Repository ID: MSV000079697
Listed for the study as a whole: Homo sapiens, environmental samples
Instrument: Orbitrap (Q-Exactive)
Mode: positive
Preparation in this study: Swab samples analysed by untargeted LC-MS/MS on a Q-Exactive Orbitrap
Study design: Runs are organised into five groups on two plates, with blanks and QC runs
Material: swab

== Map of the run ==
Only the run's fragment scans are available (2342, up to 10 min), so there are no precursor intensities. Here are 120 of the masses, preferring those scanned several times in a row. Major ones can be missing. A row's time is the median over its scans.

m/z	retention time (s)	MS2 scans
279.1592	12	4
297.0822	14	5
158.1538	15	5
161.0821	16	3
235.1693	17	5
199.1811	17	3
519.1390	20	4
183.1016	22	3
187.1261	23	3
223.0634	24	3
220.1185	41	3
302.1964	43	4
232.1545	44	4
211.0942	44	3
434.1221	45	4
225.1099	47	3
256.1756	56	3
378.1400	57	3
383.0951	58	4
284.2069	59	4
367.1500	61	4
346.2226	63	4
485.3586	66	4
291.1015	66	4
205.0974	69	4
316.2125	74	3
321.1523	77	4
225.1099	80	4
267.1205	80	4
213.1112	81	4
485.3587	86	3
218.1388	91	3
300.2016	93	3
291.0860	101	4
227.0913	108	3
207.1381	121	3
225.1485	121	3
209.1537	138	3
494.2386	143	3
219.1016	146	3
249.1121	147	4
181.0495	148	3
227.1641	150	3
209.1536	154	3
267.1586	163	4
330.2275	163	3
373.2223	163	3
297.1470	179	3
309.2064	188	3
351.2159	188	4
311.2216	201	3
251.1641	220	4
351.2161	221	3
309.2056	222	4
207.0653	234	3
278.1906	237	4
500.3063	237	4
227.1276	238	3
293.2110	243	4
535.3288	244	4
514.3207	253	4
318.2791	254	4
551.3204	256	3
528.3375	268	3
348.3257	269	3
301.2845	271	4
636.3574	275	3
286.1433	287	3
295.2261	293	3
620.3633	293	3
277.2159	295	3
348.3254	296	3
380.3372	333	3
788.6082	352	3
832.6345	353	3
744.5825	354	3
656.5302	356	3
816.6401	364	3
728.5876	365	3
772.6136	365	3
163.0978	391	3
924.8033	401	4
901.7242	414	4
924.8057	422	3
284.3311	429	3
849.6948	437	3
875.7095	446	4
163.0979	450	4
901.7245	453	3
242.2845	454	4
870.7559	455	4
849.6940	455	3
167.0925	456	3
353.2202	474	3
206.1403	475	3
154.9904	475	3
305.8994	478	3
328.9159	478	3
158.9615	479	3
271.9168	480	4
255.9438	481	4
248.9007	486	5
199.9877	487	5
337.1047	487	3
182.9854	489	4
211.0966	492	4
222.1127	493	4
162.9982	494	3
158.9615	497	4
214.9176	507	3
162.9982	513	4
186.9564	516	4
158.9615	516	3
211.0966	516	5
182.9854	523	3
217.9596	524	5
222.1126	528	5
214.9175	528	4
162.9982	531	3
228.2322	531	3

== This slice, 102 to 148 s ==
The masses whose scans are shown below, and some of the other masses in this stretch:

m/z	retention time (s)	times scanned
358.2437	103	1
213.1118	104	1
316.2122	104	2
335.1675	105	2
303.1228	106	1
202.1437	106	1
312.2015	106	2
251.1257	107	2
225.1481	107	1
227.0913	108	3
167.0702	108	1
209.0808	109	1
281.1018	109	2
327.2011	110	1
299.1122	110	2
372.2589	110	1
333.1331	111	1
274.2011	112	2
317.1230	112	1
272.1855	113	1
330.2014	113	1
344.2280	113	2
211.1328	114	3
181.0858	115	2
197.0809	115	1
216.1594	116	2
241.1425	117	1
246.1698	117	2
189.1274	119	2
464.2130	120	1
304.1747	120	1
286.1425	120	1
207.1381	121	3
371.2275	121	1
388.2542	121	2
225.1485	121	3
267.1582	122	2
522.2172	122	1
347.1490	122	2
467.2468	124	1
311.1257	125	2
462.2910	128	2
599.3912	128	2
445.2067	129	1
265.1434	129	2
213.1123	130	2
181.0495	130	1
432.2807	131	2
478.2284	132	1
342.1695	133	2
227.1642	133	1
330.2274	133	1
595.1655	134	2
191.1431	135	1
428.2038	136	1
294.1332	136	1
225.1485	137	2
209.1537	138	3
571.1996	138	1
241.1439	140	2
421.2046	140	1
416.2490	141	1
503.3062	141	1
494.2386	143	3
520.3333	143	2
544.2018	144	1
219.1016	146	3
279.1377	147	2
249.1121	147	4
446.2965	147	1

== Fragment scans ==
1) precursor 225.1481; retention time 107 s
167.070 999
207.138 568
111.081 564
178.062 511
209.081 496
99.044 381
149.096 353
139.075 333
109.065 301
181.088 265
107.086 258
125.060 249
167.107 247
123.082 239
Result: The ion is best explained as C13H21O3+.
Peak formulas, by exact mass:
- 207.138: C13H19O2+ (loss of H2O)
- 167.107: C10H15O2+ (loss of C3H6O)
- 167.070: C9H11O3+ (loss of C4H10)
- 149.096: C10H13O+ (loss of C3H8O2)
- 139.075: C8H11O2+ (loss of C5H10O)
- 125.060: C7H9O2+
- 111.081: C7H11O+
- 109.065: C7H9O+
- 107.086: C8H11+
- 99.044: C5H7O2+

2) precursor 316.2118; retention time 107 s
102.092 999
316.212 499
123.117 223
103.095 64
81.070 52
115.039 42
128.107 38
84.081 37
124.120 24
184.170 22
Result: C16H30NO5+; most likely C16H29NO5 as [M+H]+. No structure assigned. Likely class: Fatty Acyls.
Peak formulas, by exact mass:
- 316.212: C16H30NO5+ precursor
- 123.117: C9H15+
- 115.039: C5H7O3+
- 102.092: C5H12NO+
- 81.070: C6H9+
Ranked candidates for C16H29NO5 [M+H]+:
- 0.11 COC(=O)CCC(=O)OCCN1C(C)(C)CC(O)CC1(C)C
- 0.03 CC1(C)CC(OC(=O)CCCC(=O)O)CC(C)(C)N1CCO (in silico)
- 0.03 COC(=O)CCC(=O)OC1CC(C)(C)N(CCO)C(C)(C)C1 (in silico)
- 0.83 not listed

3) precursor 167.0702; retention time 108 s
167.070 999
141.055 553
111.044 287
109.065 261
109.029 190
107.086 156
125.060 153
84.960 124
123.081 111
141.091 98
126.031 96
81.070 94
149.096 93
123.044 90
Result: Ion formula C9H11O3+; adduct and structure open.
Peak formulas, by exact mass:
- 167.070: C9H11O3+ precursor
- 141.055: C7H9O3+ (loss of C2H2)
- 126.031: C6H6O3+•
- 125.060: C7H9O2+ (loss of C2H2O)
- 123.081: C8H11O+ (loss of CO2)
- 123.044: C7H7O2+ (loss of C2H4O)
- 111.044: C6H7O2+ (loss of C3H4O)
- 109.065: C7H9O+ (loss of C2H2O2)
- 109.029: C6H5O2+ (loss of C3H6O)
- 81.070: C6H9+ (loss of C3H2O3)

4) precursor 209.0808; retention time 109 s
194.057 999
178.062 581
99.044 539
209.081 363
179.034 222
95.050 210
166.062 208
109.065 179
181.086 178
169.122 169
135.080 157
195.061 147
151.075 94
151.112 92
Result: Ion formula C11H13O4+; adduct and structure open.
Peak formulas, by exact mass:
- 209.081: C11H13O4+ precursor
- 194.057: C10H10O4+•
- 181.086: C10H13O3+ (loss of CO)
- 179.034: C9H7O4+ (loss of C2H6)
- 178.062: C10H10O3+•
- 166.062: C9H10O3+•
- 151.075: C9H11O2+ (loss of C2H2O2)
- 135.080: C9H11O+ (loss of C2H2O3)
- 109.065: C7H9O+
- 99.044: C5H7O2+
- 95.050: C6H7O+

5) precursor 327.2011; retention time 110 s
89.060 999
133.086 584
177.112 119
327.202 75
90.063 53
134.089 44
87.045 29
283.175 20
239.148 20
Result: Ion formula C14H31O8+; adduct and structure open. Likely class: Organooxygen compounds.
Peak formulas, by exact mass:
- 327.202: C14H31O8+ precursor
- 177.112: C8H17O4+
- 89.060: C4H9O2+

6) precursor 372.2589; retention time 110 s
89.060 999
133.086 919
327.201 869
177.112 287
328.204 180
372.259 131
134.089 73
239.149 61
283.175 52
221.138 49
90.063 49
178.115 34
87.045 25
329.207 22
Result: C16H38NO8+; most likely C16H34O8 as [M+NH4]+. No structure assigned.
Peak formulas, by exact mass:
- 372.259: C16H38NO8+ precursor
- 327.201: C14H31O8+ (loss of C2H7N)
- 283.175: C12H27O7+ (loss of C4H11NO)
- 239.149: C10H23O6+
- 177.112: C8H17O4+
- 89.060: C4H9O2+
Ranked candidates for C16H34O8 [M+NH4]+:
- 0.20 CCOCCOCCOCCOCCOCCOCCOCCO
- 0.80 not listed

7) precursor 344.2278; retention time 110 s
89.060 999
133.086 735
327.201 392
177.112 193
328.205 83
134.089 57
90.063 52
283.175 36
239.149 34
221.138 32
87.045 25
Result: heptaethylene glycol, OCCOCCOCCOCCOCCOCCOCCO; C14H30O8, [M+NH4]+. No standard was run.
Peak formulas, by exact mass:
- 327.201: C14H31O8+ (loss of NH3)
- 177.112: C8H17O4+ from *CCOCCOCCOCCO
- 89.060: C4H9O2+ from *CCOCCO
Ranked candidates for C14H30O8 [M+NH4]+:
- 0.96 heptaethylene glycol, OCCOCCOCCOCCOCCOCCOCCO
- 0.04 not listed

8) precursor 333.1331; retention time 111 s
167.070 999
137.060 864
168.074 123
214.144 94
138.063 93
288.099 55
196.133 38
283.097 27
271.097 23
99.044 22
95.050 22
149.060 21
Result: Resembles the [M+H]+ spectrum of Epiafzelechin Trimethyl Ether (COc1ccc(C2Oc3cc(OC)cc(OC)c3CC2O)cc1, m/z 317.1384); the precursor differs by +O. Likely C18H20O6, observed as [M+H]+. The formula is firmer than the structure.
Peak formulas, by exact mass:
- 167.070: C9H11O3+
- 137.060: C8H9O2+
- 95.050: C6H7O+

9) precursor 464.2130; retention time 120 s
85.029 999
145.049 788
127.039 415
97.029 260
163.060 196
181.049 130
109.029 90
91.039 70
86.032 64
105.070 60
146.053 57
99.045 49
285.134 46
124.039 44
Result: C20H34NO11+; most likely C20H30O11 as [M+NH4]+. No structure assigned.
Peak formulas, by exact mass:
- 285.134: C14H21O6+
- 181.049: C9H9O4+
- 163.060: C6H11O5+
- 145.049: C6H9O4+
- 127.039: C6H7O3+
- 109.029: C6H5O2+
- 105.070: C8H9+
- 99.045: C5H7O2+
- 97.029: C5H5O2+
- 91.039: C3H7O3+
- 85.029: C4H5O2+
Ranked candidates for C20H30O11 [M+NH4]+:
- 0.13 OCC1OC(OCC2OC(OCCc3ccccc3)C(O)C(O)C2O)C(O)C(O)C1O
- 0.07 Phenethyl sophoroside, OCC1OC(OC2C(OCCc3ccccc3)OC(CO)C(O)C2O)C(O)C(O)C1O
- 0.80 not listed

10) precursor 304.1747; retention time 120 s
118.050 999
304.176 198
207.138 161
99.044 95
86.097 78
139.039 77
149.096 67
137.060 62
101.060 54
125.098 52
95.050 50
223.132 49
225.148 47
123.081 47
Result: Ion formula probably C14H26NO6+.
Peak formulas, by exact mass:
- 304.176: C14H26NO6+ precursor
- 225.148: C13H21O3+ (loss of CH5NO3)
- 223.132: C13H19O3+
- 207.138: C13H19O2+
- 149.096: C10H13O+
- 139.039: C7H7O3+
- 137.060: C8H9O2+
- 123.081: C8H11O+
- 118.050: C4H8NO3+
- 101.060: C5H9O2+
- 99.044: C5H7O2+
- 95.050: C6H7O+
- 86.097: C5H12N+

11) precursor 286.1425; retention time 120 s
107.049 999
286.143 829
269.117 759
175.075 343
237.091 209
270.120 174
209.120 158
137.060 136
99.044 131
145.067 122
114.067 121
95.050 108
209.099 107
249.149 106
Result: Tentatively Coclaurine, COc1cc2c(cc1O)C(Cc1ccc(O)cc1)NCC2 (C17H19NO3, [M+H]+).
Peak formulas, by exact mass:
- 286.143: C17H20NO3+ precursor
- 269.117: C17H17O3+ (loss of NH3)
- 237.091: C16H13O2+
- 209.120: C15H15N+•
- 175.075: C11H11O2+
- 137.060: C8H9O2+
- 107.049: C7H7O+
- 99.044: C5H7O2+
- 95.050: C6H7O+
Ranked candidates for C17H19NO3 [M+H]+:
- 0.64 Coclaurine, COc1cc2c(cc1O)C(Cc1ccc(O)cc1)NCC2
- 0.13 COc1cc2c(cc1O)CCNC2Cc1ccc(O)cc1
- 0.23 not listed

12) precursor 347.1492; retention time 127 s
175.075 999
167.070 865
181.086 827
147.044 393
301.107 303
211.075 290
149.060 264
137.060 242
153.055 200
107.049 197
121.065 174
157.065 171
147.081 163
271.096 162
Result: Ion formula C19H23O6+; adduct and structure open.
Peak formulas, by exact mass:
- 301.107: C17H17O5+ (loss of C2H6O)
- 271.096: C16H15O4+ (loss of C3H8O2)
- 211.075: C14H11O2+
- 181.086: C10H13O3+
- 175.075: C11H11O2+
- 167.070: C9H11O3+
- 157.065: C11H9O+
- 153.055: C8H9O3+
- 149.060: C9H9O2+
- 147.081: C10H11O+
- 147.044: C9H7O2+
- 137.060: C8H9O2+
- 121.065: C8H9O+
- 107.049: C7H7O+

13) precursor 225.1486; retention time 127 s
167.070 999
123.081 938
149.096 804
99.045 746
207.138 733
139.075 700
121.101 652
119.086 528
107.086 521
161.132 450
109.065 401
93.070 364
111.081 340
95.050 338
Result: Ion formula C13H21O3+; adduct and structure open.
Peak formulas, by exact mass:
- 207.138: C13H19O2+ (loss of H2O)
- 167.070: C9H11O3+ (loss of C4H10)
- 161.132: C12H17+ (loss of CH2O2 + H2O)
- 149.096: C10H13O+ (loss of C3H8O2)
- 139.075: C8H11O2+ (loss of C5H10O)
- 123.081: C8H11O+
- 121.101: C9H13+
- 119.086: C9H11+
- 111.081: C7H11O+
- 109.065: C7H9O+
- 107.086: C8H11+
- 99.045: C5H7O2+
- 95.050: C6H7O+
- 93.070: C7H9+

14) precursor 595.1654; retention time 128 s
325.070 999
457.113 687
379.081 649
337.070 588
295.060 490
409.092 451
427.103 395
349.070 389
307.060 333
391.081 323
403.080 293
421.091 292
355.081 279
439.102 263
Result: Neutral formula C27H30O15 ([M+H]+); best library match Vicenin 2, SMILES O=c1cc(-c2ccc(O)cc2)oc2c(C3OC(CO)C(O)C(O)C3O)c(O)c(C3OC(CO)C(O)C(O)C3O)c(O)c12. The spectrum does not separate it from 5,7-dihydroxy-3-(4-hydroxyphenyl)-6,8-bis[3,4,5-trihydroxy-6-(hydroxymethyl)oxan-2-yl]chromen-4-one (O=c1c(-c2ccc(O)cc2)coc2c(C3OC(CO)C(O)C(O)C3O)c(O)c(C3OC(CO)C(O)C(O)C3O)c(O)c12).
Peak formulas, by exact mass:
- 457.113: C23H21O10+
- 427.103: C22H19O9+
- 355.081: C19H15O7+
- 337.070: C19H13O6+
- 325.070: C18H13O6+
- 307.060: C18H11O5+
- 295.060: C17H11O5+

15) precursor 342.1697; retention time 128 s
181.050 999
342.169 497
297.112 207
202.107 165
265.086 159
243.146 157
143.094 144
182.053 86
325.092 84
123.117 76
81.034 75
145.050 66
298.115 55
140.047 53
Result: Ion formula C20H24NO4+; adduct and structure open.
Peak formulas, by exact mass:
- 342.169: C20H24NO4+ precursor
- 297.112: C18H17O4+ (loss of C2H7N)
- 265.086: C17H13O3+
- 202.107: C9H16NO4+
- 181.050: C9H9O4+
- 145.050: C6H9O4+
- 123.117: C9H15+
- 81.034: C5H5O+

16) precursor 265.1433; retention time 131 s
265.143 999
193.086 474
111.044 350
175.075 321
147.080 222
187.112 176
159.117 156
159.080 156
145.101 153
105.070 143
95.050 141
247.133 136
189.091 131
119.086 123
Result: Ion formula C15H21O4+; adduct and structure open.
Peak formulas, by exact mass:
- 265.143: C15H21O4+ precursor
- 247.133: C15H19O3+ (loss of H2O)
- 193.086: C11H13O3+ (loss of C4H8O)
- 189.091: C12H13O2+ (loss of C3H8O2)
- 187.112: C13H15O+ (loss of C2H6O3)
- 175.075: C11H11O2+ (loss of C4H10O2)
- 159.117: C12H15+
- 159.080: C11H11O+
- 147.080: C10H11O+
- 145.101: C11H13+
- 119.086: C9H11+
- 111.044: C6H7O2+
- 105.070: C8H9+
- 95.050: C6H7O+

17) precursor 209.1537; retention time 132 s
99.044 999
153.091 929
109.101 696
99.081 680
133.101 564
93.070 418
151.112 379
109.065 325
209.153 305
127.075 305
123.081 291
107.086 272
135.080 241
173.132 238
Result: Ion formula C13H21O2+; adduct and structure open.
Peak formulas, by exact mass:
- 209.153: C13H21O2+ precursor
- 173.132: C13H17+ (loss of 2 H2O)
- 153.091: C9H13O2+ (loss of C4H8)
- 151.112: C10H15O+ (loss of C3H6O)
- 135.080: C9H11O+ (loss of C4H10O)
- 127.075: C7H11O2+ (loss of C6H10)
- 123.081: C8H11O+ (loss of C5H10O)
- 109.101: C8H13+
- 109.065: C7H9O+
- 107.086: C8H11+
- 99.081: C6H11O+
- 99.044: C5H7O2+
- 93.070: C7H9+

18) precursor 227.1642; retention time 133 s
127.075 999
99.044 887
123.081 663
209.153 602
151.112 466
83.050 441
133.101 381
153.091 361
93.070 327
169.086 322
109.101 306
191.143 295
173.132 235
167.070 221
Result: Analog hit: 7-methylidene-10-oxo-4-propan-2-ylundec-5-enoic acid | C=C(C=CC(CCC(=O)O)C(C)C)CCC(C)=O | [M+H]+ | delta -26.0157 | -C2H2. Likely C13H22O3, observed as [M+H]+. Treat the relationship as a lead only.
Peak formulas, by exact mass:
- 209.153: C13H21O2+ (loss of H2O)
- 191.143: C13H19O+ (loss of 2 H2O)
- 173.132: C13H17+ (loss of 3 H2O)
- 153.091: C9H13O2+ (loss of C4H10O)
- 151.112: C10H15O+ (loss of C3H8O2)
- 127.075: C7H11O2+
- 123.081: C8H11O+
- 109.101: C8H13+
- 99.044: C5H7O2+
- 93.070: C7H9+
- 83.050: C5H7O+

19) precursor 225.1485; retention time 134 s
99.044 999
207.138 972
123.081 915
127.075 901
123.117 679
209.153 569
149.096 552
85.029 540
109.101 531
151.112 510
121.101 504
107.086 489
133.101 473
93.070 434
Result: Ion formula C13H21O3+; adduct and structure open.
Peak formulas, by exact mass:
- 207.138: C13H19O2+ (loss of H2O)
- 151.112: C10H15O+ (loss of C3H6O2)
- 149.096: C10H13O+ (loss of C3H8O2)
- 127.075: C7H11O2+ (loss of C6H10O)
- 123.117: C9H15+
- 123.081: C8H11O+
- 121.101: C9H13+
- 109.101: C8H13+
- 107.086: C8H11+
- 99.044: C5H7O2+
- 93.070: C7H9+
- 85.029: C4H5O2+

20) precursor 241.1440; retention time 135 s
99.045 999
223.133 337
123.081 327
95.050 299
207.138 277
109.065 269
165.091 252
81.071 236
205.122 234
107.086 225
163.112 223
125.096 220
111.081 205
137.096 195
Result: C13H21O4+; most likely C13H20O4 as [M+H]+. No structure assigned.
Peak formulas, by exact mass:
- 223.133: C13H19O3+ (loss of H2O)
- 205.122: C13H17O2+ (loss of 2 H2O)
- 165.091: C10H13O2+ (loss of C3H8O2)
- 163.112: C11H15O+ (loss of C2H6O3)
- 137.096: C9H13O+
- 125.096: C8H13O+
- 123.081: C8H11O+
- 111.081: C7H11O+
- 109.065: C7H9O+
- 107.086: C8H11+
- 99.045: C5H7O2+
- 95.050: C6H7O+
- 81.071: C6H9+

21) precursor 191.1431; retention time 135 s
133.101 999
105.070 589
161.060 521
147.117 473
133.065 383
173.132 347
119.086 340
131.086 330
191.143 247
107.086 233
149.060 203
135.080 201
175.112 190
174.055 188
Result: Elutes with scan 18, and together they fit one molecule, C13H22O3, as [M+H]+ there and [M+H-2H2O]+ here. So this ion is probably C13H19O+.
Peak formulas, by exact mass:
- 191.143: C13H19O+ precursor
- 175.112: C12H15O+ (loss of CH4)
- 173.132: C13H17+ (loss of H2O)
- 147.117: C11H15+ (loss of C2H4O)
- 135.080: C9H11O+ (loss of C4H8)
- 133.065: C9H9O+ (loss of C4H10)
- 131.086: C10H11+ (loss of C3H8O)
- 119.086: C9H11+ (loss of C4H8O)
- 107.086: C8H11+ (loss of C5H8O)
- 105.070: C8H9+ (loss of C5H10O)
Ranked candidates for C13H18O [M+H]+:
- 0.12 4-[(E)-but-2-enylidene]-3,5,5-trimethylcyclohex-2-en-1-one, CC=CC=C1C(C)=CC(=O)CC1(C)C
- 0.08 4-(6,6-dimethyl-2-bicyclo[3.1.1]hept-2-enyl)but-3-en-2-one, CC(=O)C=CC1=CCC2CC1C2(C)C
- 0.80 not listed

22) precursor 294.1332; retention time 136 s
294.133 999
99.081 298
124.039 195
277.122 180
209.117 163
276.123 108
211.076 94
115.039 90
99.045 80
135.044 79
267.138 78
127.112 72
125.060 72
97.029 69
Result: Ion formula C15H20NO5+; adduct and structure open.
Peak formulas, by exact mass:
- 294.133: C15H20NO5+ precursor
- 276.123: C15H18NO4+ (loss of H2O)
- 211.076: C14H11O2+
- 209.117: C12H17O3+ (loss of C3H3NO2)
- 135.044: C8H7O2+
- 127.112: C8H15O+
- 125.060: C7H9O2+
- 124.039: C6H6NO2+
- 115.039: C5H7O3+
- 99.081: C6H11O+
- 99.045: C5H7O2+
- 97.029: C5H5O2+

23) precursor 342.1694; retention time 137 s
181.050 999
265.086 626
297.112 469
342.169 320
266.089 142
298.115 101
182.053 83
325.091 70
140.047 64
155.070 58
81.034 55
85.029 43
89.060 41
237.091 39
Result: C20H24NO4+; most likely C20H24NO4 as [M]+. No structure assigned.
Peak formulas, by exact mass:
- 342.169: C20H24NO4+ precursor
- 297.112: C18H17O4+ (loss of C2H7N)
- 265.086: C17H13O3+
- 181.050: C9H9O4+
- 155.070: C8H11O3+
- 85.029: C4H5O2+
- 81.034: C5H5O+

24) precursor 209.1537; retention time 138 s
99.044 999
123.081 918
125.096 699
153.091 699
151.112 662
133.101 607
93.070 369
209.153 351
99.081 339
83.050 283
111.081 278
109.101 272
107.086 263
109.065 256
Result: Comes out with scan 18, and together they fit one molecule, C13H22O3, as [M+H]+ there and [M+H-H2O]+ here. The ion is then C13H21O2+.
Peak formulas, by exact mass:
- 209.153: C13H21O2+ precursor
- 153.091: C9H13O2+ (loss of C4H8)
- 151.112: C10H15O+ (loss of C3H6O)
- 125.096: C8H13O+ (loss of C5H8O)
- 123.081: C8H11O+ (loss of C5H10O)
- 111.081: C7H11O+ (loss of C6H10O)
- 109.101: C8H13+
- 109.065: C7H9O+
- 107.086: C8H11+
- 99.081: C6H11O+
- 99.044: C5H7O2+
- 93.070: C7H9+
- 83.050: C5H7O+

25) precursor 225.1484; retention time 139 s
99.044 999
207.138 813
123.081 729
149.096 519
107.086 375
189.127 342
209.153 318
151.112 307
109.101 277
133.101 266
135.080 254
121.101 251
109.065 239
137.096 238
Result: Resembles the [M+H]+ spectrum of 7-methylidene-10-oxo-4-propan-2-ylundec-5-enoic acid (C=C(C=CC(CCC(=O)O)C(C)C)CCC(C)=O, m/z 253.1798); the precursor differs by -C2H4. Ion C13H21O3+, neutral C13H20O3. The link is tentative.
Peak formulas, by exact mass:
- 207.138: C13H19O2+ (loss of H2O)
- 189.127: C13H17O+ (loss of 2 H2O)
- 149.096: C10H13O+ (loss of C3H8O2)
- 137.096: C9H13O+ (loss of C4H8O2)
- 123.081: C8H11O+
- 121.101: C9H13+
- 109.101: C8H13+
- 109.065: C7H9O+
- 107.086: C8H11+
- 99.044: C5H7O2+

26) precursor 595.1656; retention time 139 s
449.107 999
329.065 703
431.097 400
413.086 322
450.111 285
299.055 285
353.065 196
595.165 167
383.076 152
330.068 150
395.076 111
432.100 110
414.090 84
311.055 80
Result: Ion formula C27H31O15+; adduct and structure open. Likely class: Flavonoids.
Peak formulas, by exact mass:
- 595.165: C27H31O15+ precursor
- 449.107: C21H21O11+
- 431.097: C21H19O10+
- 413.086: C21H17O9+
- 383.076: C20H15O8+
- 353.065: C19H13O7+
- 329.065: C17H13O7+
- 311.055: C17H11O6+
- 299.055: C16H11O6+

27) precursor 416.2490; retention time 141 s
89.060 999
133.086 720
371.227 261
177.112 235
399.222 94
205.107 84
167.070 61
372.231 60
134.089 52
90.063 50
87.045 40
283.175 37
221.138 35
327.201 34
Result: C17H38NO10+; most likely C17H34O10 as [M+NH4]+. No structure assigned.
Peak formulas, by exact mass:
- 399.222: C17H35O10+ (loss of NH3)
- 371.227: C16H35O9+ (loss of CH3NO)
- 205.107: C9H17O5+
- 177.112: C8H17O4+
- 167.070: C9H11O3+
- 89.060: C4H9O2+
Ranked candidates for C17H34O10 [M+NH4]+:
- 0.20 O=COCCOCCOCCOCCOCCOCCOCCOCCO (in silico)
- 0.80 not listed

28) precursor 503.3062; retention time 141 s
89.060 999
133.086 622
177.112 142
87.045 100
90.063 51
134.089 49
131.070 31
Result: Neutral formula C22H46O12 ([M+H]+); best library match undecaethylene glycol, SMILES OCCOCCOCCOCCOCCOCCOCCOCCOCCOCCOCCO.
Peak formulas, by exact mass:
- 177.112: C8H17O4+ from *CCOCCOCCOCCO
- 131.070: C6H11O3+
- 89.060: C4H9O2+ from *CCOCCO
- 87.045: C4H7O2+

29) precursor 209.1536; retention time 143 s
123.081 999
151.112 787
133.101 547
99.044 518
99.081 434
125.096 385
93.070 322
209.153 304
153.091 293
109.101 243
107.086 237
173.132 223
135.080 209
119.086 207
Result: Appears at about the same time as scan 18, and the two masses fit one molecule, C13H22O3, as [M+H]+ there and [M+H-H2O]+ here. So this ion is probably C13H21O2+.
Peak formulas, by exact mass:
- 209.153: C13H21O2+ precursor
- 173.132: C13H17+ (loss of 2 H2O)
- 153.091: C9H13O2+ (loss of C4H8)
- 151.112: C10H15O+ (loss of C3H6O)
- 135.080: C9H11O+ (loss of C4H10O)
- 125.096: C8H13O+ (loss of C5H8O)
- 123.081: C8H11O+ (loss of C5H10O)
- 119.086: C9H11+ (loss of C4H10O2)
- 109.101: C8H13+
- 107.086: C8H11+
- 99.081: C6H11O+
- 99.044: C5H7O2+
- 93.070: C7H9+

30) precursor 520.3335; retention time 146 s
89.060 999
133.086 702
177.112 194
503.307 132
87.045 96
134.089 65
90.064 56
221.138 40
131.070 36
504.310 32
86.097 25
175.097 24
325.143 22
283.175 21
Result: Appears at about the same time as scan 28, and together they fit one molecule, C22H46O12, as [M+H]+ there and [M+NH4]+ here. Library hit: undecaethylene glycol; C22H46O12; [M+NH4]+; OCCOCCOCCOCCOCCOCCOCCOCCOCCOCCOCCO.
Peak formulas, by exact mass:
- 503.307: C22H47O12+ (loss of NH3)
- 221.138: C10H21O5+ from *CCOCCOCCOCCOCCO
- 177.112: C8H17O4+ from *CCOCCOCCOCCO
- 175.097: C8H15O4+
- 131.070: C6H11O3+
- 89.060: C4H9O2+ from *CCOCCO
- 87.045: C4H7O2+

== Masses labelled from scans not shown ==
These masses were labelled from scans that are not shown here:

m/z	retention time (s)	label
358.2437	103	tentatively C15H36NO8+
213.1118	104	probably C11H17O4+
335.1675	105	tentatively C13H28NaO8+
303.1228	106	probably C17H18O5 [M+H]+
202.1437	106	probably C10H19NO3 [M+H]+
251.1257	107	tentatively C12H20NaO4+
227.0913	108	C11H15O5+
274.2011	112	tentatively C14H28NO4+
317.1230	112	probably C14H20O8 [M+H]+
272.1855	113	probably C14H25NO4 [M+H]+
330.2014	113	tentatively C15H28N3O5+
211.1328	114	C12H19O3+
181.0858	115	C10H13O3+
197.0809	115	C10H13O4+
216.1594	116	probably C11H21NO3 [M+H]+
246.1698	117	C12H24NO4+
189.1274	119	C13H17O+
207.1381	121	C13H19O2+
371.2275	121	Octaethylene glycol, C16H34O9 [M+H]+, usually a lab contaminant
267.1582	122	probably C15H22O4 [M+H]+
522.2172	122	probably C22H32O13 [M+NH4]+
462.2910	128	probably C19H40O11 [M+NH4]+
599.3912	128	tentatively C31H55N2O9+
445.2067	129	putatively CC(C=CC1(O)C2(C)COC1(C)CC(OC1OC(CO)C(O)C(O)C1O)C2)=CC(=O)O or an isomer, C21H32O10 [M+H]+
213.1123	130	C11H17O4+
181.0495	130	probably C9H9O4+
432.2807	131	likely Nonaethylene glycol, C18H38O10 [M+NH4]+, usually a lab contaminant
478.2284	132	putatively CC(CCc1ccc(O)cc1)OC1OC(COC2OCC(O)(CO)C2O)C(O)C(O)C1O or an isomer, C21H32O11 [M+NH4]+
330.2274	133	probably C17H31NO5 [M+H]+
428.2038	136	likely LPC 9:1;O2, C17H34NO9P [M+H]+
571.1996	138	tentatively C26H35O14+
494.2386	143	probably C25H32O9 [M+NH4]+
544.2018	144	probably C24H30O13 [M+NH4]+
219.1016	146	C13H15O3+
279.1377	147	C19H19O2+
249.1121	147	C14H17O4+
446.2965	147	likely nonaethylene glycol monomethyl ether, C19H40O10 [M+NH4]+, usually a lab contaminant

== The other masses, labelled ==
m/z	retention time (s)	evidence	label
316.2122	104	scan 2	probably C16H29NO5 [M+H]+
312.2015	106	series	likely a PEG-type polymer or detergent, one of a series 44.026 Da apart in neutral mass
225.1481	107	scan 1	C13H21O3+
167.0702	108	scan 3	C9H11O3+
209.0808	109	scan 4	C11H13O4+
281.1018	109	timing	probably [M+H-2H2O]+ of the molecule that gives 317.1230 (C14H20O8)
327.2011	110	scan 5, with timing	probably [M+H]+ of the molecule that gives 344.2280 (heptaethylene glycol), usually a lab contaminant
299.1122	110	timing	probably [M+H-H2O]+ of the molecule that gives 317.1230 (C14H20O8)
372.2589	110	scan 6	probably C16H34O8 [M+NH4]+, in a PEG-type series, so probably a contaminant
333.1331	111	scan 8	probably C18H20O6 [M+H]+
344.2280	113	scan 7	heptaethylene glycol, C14H30O8 [M+NH4]+, usually a lab contaminant
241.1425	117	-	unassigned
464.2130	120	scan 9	probably C20H30O11 [M+NH4]+
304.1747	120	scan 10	tentatively C14H26NO6+
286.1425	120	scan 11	tentatively Coclaurine, C17H19NO3 [M+H]+
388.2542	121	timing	probably [M+NH4]+ of the molecule that gives 371.2275 (Octaethylene glycol), usually a lab contaminant
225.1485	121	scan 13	C13H21O3+
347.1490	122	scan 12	C19H23O6+
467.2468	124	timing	probably [M+Na]+ of the molecule that gives 462.2910 (C19H40O11)
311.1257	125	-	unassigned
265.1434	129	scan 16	C15H21O4+
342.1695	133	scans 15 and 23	probably C20H24NO4 [M]+
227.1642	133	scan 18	probably C13H22O3 [M+H]+
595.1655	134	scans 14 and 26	putatively Vicenin 2 or an isomer, C27H30O15 [M+H]+
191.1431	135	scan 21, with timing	probably [M+H-2H2O]+ of the molecule that gives 227.1642 (C13H22O3)
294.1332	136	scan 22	C15H20NO5+
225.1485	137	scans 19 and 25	probably C13H20O3 [M+H]+
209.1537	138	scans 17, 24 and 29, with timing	probably [M+H-H2O]+ of the molecule that gives 227.1642 (C13H22O3)
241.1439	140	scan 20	probably C13H20O4 [M+H]+
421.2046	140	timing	probably [M+Na]+ of the molecule that gives 416.2490 (C17H34O10), in a PEG-type series, so probably a contaminant
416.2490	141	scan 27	probably C17H34O10 [M+NH4]+, in a PEG-type series, so probably a contaminant
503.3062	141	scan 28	putatively undecaethylene glycol, C22H46O12 [M+H]+, usually a lab contaminant
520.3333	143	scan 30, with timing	probably [M+NH4]+ of the molecule that gives 503.3062 (putatively undecaethylene glycol), usually a lab contaminant

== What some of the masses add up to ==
- At 112 s, 3 masses probably come from one molecule, C14H20O8: 317.1230 [M+H]+, 299.1122 [M+H-H2O]+ and 281.1018 [M+H-2H2O]+.
- At 113 s, 2 masses probably come from one molecule, heptaethylene glycol (C14H30O8), usually a lab contaminant: 344.2280 [M+NH4]+ and 327.2011 [M+H]+.
- At 121 s, 2 masses probably come from one molecule, Octaethylene glycol (C16H34O9), usually a lab contaminant: 371.2275 [M+H]+ and 388.2542 [M+NH4]+.
- At 128 s, 2 masses probably come from one molecule, C19H40O11: 462.2910 [M+NH4]+ and 467.2468 [M+Na]+.
- At 133 s, 3 masses probably come from one molecule, C13H22O3: 227.1642 [M+H]+, 209.1537 [M+H-H2O]+ and 191.1431 [M+H-2H2O]+.
- At 141 s, 2 masses probably come from one molecule, C17H34O10, in a PEG-type series, so probably a contaminant: 416.2490 [M+NH4]+ and 421.2046 [M+Na]+.
- At 141 s, 2 masses probably come from one molecule, putatively undecaethylene glycol (C22H46O12), usually a lab contaminant: 503.3062 [M+H]+ and 520.3333 [M+NH4]+.